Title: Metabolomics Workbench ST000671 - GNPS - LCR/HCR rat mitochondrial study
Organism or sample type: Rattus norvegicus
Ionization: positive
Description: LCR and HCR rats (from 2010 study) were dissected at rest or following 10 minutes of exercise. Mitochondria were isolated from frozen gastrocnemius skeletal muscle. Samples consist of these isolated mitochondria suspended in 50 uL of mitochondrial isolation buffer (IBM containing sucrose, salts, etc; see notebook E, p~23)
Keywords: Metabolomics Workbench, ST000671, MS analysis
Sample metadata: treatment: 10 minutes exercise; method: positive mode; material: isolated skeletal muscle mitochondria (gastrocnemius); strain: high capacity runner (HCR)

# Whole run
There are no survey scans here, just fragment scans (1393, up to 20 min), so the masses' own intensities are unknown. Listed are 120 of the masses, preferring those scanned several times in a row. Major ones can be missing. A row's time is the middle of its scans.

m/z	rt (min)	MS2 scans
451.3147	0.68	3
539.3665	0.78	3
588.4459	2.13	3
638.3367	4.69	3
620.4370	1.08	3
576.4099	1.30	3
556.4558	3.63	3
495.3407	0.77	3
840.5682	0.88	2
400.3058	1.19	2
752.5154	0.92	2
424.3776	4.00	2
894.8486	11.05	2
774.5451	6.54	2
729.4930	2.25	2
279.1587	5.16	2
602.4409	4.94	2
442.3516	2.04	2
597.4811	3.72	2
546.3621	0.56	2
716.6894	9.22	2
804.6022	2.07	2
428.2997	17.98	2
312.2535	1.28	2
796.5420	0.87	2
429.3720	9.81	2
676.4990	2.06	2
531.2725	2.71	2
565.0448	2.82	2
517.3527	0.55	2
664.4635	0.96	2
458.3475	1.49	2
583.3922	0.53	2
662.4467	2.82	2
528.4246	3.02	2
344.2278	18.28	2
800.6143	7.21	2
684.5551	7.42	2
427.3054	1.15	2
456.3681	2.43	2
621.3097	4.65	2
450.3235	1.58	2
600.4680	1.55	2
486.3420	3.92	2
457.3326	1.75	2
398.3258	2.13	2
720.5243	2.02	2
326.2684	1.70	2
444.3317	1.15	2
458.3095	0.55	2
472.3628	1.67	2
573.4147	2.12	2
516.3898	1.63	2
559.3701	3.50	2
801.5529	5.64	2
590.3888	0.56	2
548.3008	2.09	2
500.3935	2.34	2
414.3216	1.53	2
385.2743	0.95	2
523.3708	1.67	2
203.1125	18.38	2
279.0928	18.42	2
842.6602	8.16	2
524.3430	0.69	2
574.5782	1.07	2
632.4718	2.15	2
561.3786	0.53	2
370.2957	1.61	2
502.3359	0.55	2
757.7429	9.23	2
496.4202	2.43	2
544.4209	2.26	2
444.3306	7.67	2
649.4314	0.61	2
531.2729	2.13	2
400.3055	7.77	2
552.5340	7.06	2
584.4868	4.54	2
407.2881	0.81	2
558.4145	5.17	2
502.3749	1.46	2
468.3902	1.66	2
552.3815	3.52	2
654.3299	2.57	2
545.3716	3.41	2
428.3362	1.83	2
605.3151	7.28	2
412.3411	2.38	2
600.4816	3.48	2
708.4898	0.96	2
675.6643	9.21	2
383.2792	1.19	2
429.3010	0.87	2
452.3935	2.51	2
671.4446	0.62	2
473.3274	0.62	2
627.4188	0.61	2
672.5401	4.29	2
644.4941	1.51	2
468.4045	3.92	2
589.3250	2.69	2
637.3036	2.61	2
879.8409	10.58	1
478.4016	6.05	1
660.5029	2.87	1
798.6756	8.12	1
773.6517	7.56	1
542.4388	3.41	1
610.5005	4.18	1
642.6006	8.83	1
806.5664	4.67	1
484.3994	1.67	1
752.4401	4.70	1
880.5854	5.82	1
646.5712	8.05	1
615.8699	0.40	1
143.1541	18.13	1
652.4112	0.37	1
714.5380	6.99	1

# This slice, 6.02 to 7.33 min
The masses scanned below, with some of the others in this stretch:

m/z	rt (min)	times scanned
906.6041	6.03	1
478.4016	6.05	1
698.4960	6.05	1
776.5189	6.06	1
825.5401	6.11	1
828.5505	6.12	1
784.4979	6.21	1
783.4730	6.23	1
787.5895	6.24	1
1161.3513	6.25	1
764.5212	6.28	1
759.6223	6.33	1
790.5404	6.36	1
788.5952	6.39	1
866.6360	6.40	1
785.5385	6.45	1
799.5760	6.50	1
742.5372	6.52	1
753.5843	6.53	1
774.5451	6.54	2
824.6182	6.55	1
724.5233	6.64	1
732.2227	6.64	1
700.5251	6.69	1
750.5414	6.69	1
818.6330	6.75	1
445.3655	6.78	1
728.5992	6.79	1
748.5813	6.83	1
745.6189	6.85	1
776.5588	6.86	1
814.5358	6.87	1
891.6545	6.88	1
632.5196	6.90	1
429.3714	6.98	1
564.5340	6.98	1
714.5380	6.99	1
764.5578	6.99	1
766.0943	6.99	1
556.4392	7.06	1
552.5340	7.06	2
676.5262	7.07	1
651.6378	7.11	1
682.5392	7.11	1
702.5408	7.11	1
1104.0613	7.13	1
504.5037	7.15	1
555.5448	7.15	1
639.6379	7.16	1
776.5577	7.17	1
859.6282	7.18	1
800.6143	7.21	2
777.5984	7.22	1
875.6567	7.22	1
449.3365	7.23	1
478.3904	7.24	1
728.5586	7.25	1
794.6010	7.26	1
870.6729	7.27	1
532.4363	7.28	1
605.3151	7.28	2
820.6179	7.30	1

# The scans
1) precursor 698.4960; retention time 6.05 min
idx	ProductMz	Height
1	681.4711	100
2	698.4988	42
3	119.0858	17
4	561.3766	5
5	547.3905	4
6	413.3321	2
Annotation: Tentative composition C42H68NO7+.
Chance of each structure for C42H64O7 [M+NH4]+: 14% CCCCCCCCCCCCCCCCCC(=O)OCC(O)C1OC(c2ccc(C)c(C)c2)OC2COC(c3ccc(C)c(C)c3)OC21; 86% something else
Assigned peaks: 698.4988 C42H68NO7+ precursor; 681.4711 C42H65O7+ (NH3 lost); 561.3766 C33H53O7+ (C9H15N lost); 119.0858 C9H11+

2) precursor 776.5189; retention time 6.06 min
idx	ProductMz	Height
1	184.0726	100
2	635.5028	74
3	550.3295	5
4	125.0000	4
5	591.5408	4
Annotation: Tentative composition C44H75NO8P+.
Assigned peaks: 550.3295 C30H49NO6P+; 184.0726 C5H15NO4P+; 125.0000 C2H6O4P+

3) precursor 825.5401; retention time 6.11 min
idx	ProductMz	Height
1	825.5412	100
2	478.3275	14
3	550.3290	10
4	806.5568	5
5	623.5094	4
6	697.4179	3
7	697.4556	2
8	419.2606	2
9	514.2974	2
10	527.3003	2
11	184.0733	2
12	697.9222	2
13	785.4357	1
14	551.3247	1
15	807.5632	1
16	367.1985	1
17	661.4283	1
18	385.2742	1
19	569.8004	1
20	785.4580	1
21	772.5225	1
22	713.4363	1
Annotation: Tentative composition C44H78N2O10P+. This ion alone may not settle the call.
Assigned peaks: 825.5412 C44H78N2O10P+ precursor; 713.4363 C38H66O10P+ (C6H12N2 lost); 697.4179 C36H62N2O9P+ (C8H16O lost); 550.3290 C30H49NO6P+; 478.3275 C24H49NO6P+; 184.0733 C5H15NO4P+

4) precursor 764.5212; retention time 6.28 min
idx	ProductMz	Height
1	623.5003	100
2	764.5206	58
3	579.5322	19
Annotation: Ion formula C43H75NO8P+; adduct and structure open.

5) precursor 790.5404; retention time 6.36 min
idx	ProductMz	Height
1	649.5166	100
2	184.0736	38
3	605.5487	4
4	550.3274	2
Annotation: Tentative composition C45H77NO8P+.

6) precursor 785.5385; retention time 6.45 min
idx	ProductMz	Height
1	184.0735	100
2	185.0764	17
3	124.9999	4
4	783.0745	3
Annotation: Tentative composition C42H78N2O9P+.
Assigned peaks: 184.0735 C5H15NO4P+

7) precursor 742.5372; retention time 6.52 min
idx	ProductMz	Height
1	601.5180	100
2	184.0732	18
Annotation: Tentative composition C41H77NO8P+. Likely class: Glycerophospholipids.
Assigned peaks: 601.5180 C39H69O4+ (C2H8NO4P lost); 184.0732 C5H15NO4P+

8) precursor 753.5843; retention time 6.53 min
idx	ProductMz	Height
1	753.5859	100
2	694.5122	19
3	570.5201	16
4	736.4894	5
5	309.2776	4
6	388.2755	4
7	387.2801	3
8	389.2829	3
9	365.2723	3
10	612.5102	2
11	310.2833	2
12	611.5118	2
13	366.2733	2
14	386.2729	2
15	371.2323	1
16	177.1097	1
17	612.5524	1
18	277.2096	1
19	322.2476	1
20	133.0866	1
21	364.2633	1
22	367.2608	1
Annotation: Probably SM 36:1;O2, C41H83N2O6P, as [M+Na]+.
Assigned peaks: 753.5859 C41H83N2NaO6P+ precursor; 694.5122 C38H74NNaO6P+ (C3H9N lost)

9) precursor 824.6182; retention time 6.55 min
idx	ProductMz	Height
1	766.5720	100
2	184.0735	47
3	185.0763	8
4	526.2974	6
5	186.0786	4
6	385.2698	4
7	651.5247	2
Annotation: Tentative composition C47H87NO8P+.
Assigned peaks: 766.5720 C44H81NO7P+ (C3H6O lost); 184.0735 C5H15NO4P+

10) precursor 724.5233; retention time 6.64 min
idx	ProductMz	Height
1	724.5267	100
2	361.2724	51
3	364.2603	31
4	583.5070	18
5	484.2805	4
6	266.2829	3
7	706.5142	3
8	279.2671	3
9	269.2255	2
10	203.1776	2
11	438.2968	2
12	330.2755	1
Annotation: A weak lead: PE O-36:5, C41H74NO7P, [M+H]+.
Assigned peaks: 724.5267 C41H75NO7P+ precursor; 706.5142 C41H73NO6P+ (H2O lost); 583.5070 C39H67O3+ (C2H8NO4P lost); 484.2805 C25H43NO6P+; 364.2603 C18H39NO4P+; 361.2724 C23H37O3+; 279.2671 C19H35O+; 269.2255 C20H29+; 266.2829 C18H36N+

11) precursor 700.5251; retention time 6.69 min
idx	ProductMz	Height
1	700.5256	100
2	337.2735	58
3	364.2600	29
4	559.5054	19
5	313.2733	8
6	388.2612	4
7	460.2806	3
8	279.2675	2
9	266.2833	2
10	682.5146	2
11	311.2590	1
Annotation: A weak lead: PE O-34:3, C39H74NO7P, [M+H]+.
Assigned peaks: 700.5256 C39H75NO7P+ precursor; 460.2806 C23H43NO6P+; 388.2612 C20H39NO4P+; 364.2600 C18H39NO4P+; 337.2735 C21H37O3+; 313.2733 C19H37O3+; 279.2675 C19H35O+; 266.2833 C18H36N+

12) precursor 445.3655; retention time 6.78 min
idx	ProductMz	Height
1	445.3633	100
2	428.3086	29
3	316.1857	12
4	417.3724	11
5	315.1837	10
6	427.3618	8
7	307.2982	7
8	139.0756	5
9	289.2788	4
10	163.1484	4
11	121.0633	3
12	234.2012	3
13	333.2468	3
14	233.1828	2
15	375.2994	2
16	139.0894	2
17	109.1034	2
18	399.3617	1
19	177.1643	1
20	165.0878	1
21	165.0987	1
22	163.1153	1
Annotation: Precursor loses CO to 417.3724. Low-mass fragments fit 163.1484 C12H19+.

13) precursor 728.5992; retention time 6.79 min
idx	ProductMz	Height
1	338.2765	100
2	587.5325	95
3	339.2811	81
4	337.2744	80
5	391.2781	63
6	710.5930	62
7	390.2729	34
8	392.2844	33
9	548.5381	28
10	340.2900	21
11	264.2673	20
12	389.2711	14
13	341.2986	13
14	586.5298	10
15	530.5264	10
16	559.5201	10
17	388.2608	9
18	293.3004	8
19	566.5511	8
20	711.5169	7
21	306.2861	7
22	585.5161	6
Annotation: Tentative composition C42H82NO8+. A better scan would help confirm this.

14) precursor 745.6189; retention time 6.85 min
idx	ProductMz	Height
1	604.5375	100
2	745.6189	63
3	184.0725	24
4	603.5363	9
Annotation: Ion formula C42H86N2O6P+; adduct and structure open.

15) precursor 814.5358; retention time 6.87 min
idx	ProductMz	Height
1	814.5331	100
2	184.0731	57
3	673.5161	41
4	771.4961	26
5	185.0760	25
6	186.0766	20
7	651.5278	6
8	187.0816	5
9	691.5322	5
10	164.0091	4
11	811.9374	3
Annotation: Tentative composition C45H78NNaO8P+.
Assigned peaks: 814.5331 C45H78NNaO8P+ precursor; 771.4961 C43H73NaO8P+ (C2H5N lost); 186.0766 C8H12NO4+; 164.0091 C2H8NNaO4P+

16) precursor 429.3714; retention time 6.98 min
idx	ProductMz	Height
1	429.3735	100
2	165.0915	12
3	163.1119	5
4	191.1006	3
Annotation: Tentative composition C29H49O2+.
Assigned peaks: 429.3735 C29H49O2+ precursor; 165.0915 C10H13O2+; 163.1119 C11H15O+

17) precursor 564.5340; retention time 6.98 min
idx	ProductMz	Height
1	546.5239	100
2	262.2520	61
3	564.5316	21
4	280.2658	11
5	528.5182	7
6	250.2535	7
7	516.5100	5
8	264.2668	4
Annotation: A weak lead: Cer 36:2;O2, C36H69NO3, [M+H]+.
Assigned peaks: 564.5316 C36H70NO3+ precursor; 546.5239 C36H68NO2+ (H2O lost); 528.5182 C36H66NO+ (2 H2O lost); 280.2658 C18H34NO+; 262.2520 C18H32N+; 250.2535 C17H32N+

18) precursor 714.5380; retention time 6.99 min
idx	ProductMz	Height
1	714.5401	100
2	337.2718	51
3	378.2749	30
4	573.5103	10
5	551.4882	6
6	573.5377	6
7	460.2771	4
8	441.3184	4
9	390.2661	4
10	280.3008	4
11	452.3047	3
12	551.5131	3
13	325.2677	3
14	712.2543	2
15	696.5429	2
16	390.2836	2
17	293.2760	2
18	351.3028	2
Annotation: Ion formula C40H77NO7P+; adduct and structure open.

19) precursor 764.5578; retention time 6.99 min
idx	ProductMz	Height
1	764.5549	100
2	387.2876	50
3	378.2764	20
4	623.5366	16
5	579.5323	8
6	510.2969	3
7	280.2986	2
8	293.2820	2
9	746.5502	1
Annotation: Likely formula C44H78NO7P ([M+H]+, ion C44H79NO7P+). Likely class: Glycerophospholipids.
Assigned peaks: 764.5549 C44H79NO7P+ precursor; 579.5323 C37H71O4+ (C7H8NO3P lost); 510.2969 C27H45NO6P+; 387.2876 C25H39O3+; 378.2764 C19H41NO4P+

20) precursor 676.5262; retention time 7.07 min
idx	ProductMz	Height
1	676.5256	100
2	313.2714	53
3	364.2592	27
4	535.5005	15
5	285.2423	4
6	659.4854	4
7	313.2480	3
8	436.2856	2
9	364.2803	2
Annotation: Ion formula C37H75NO7P+; adduct and structure open.

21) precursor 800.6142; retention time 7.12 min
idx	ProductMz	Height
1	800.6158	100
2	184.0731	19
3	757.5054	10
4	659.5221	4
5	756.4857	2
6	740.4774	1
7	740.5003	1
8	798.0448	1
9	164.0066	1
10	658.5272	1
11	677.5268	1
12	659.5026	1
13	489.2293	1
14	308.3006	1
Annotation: Tentative composition C45H87NO8P+. Likely class: Glycerophospholipids.
Assigned peaks: 800.6158 C45H87NO8P+ precursor; 184.0731 C5H15NO4P+

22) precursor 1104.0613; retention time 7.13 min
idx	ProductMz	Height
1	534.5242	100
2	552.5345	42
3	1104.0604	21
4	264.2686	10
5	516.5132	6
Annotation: Tentative composition C70H139N2O6+. Much of the strong signal is not assigned to this ion.

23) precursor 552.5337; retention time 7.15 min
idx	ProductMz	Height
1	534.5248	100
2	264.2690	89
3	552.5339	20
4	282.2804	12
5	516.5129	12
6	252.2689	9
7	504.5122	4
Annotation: Lipid: Cer 18:1;O2/17:0 (C35H69NO3, [M+H]+).
Assigned peaks: 552.5339 C35H70NO3+ precursor; 534.5248 C35H68NO2+ (H2O lost); 516.5129 C35H66NO+ (2 H2O lost); 282.2804 C18H36NO+; 264.2690 C18H34N+; 252.2689 C17H34N+

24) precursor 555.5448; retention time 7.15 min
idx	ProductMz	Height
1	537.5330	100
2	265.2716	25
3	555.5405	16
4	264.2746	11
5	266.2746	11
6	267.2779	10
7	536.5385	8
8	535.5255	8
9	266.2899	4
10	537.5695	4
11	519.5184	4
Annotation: Candidate ion formulas, none certain: C34H71N2O3+ 0.75. The first would be C34H70N2O3 as [M+H]+.

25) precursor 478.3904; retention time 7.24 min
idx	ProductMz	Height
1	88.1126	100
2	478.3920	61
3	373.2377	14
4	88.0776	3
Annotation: Ion formula C29H52NO4+; adduct and structure open. A better scan would help confirm this.
Assigned peaks: 478.3920 C29H52NO4+ precursor; 88.1126 C5H14N+

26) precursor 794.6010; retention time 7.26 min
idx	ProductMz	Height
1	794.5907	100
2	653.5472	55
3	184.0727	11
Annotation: Likely formula C46H84NO7P ([M+H]+, ion C46H85NO7P+). A better scan would help confirm this.
Assigned peaks: 184.0727 C5H15NO4P+

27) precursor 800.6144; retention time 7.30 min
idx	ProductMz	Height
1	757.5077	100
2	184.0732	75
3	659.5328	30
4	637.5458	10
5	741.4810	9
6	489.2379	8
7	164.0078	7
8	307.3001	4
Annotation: Tentative composition C45H87NO8P+. A better scan would help confirm this.

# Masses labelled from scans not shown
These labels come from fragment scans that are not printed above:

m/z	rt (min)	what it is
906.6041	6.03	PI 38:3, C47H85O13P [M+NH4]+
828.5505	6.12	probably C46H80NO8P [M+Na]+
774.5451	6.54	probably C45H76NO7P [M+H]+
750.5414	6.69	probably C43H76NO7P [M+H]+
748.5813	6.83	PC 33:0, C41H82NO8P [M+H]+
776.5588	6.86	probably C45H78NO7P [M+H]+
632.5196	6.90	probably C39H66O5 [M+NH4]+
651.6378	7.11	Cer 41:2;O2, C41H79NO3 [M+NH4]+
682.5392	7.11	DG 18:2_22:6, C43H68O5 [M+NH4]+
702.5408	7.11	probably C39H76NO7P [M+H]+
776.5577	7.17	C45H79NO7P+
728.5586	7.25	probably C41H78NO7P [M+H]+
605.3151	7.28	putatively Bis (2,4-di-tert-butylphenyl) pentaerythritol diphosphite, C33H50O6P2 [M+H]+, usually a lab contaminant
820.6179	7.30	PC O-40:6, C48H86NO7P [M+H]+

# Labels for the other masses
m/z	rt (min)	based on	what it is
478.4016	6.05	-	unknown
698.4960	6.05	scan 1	tentatively C42H68NO7+
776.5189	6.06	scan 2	tentatively C44H75NO8P+
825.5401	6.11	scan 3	tentatively C44H78N2O10P+
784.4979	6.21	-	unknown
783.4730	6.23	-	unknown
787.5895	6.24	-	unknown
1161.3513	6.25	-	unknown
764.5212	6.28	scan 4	probably C43H75NO8P+
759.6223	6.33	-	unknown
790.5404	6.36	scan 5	tentatively C45H77NO8P+
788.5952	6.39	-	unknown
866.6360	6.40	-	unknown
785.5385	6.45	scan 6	tentatively C42H78N2O9P+
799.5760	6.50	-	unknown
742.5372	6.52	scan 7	tentatively C41H77NO8P+
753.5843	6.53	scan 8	likely SM 36:1;O2, C41H83N2O6P [M+Na]+
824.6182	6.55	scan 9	tentatively C47H87NO8P+
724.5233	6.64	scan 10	tentatively PE O-36:5, C41H74NO7P [M+H]+
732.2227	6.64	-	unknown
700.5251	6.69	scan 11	tentatively PE O-34:3, C39H74NO7P [M+H]+
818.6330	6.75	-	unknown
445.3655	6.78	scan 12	unknown
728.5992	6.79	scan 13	tentatively C42H82NO8+
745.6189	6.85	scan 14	probably C42H86N2O6P+
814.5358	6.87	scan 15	tentatively C45H78NNaO8P+
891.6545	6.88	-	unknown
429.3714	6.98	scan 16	tentatively C29H49O2+
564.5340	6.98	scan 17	tentatively Cer 36:2;O2, C36H69NO3 [M+H]+
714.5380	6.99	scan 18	probably C40H77NO7P+
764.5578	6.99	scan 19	probably C44H78NO7P [M+H]+
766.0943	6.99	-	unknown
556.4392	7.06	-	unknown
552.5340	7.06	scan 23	Cer 18:1;O2/17:0, C35H69NO3 [M+H]+
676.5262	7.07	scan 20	probably C37H75NO7P+
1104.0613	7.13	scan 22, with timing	probably [2M+H]+ of the molecule that gives 552.5340 (Cer 18:1;O2/17:0)
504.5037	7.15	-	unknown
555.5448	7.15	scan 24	unknown
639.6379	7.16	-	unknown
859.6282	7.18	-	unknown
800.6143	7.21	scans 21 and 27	tentatively C45H87NO8P+
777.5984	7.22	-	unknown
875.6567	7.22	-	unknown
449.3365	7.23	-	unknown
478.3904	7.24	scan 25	probably C29H52NO4+
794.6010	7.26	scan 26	probably C46H84NO7P [M+H]+
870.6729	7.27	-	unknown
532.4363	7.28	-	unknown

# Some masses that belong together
- At 7.06 min, 2 masses probably come from one molecule, Cer 18:1;O2/17:0 (C35H69NO3): 552.5340 [M+H]+ and 1104.0613 [2M+H]+.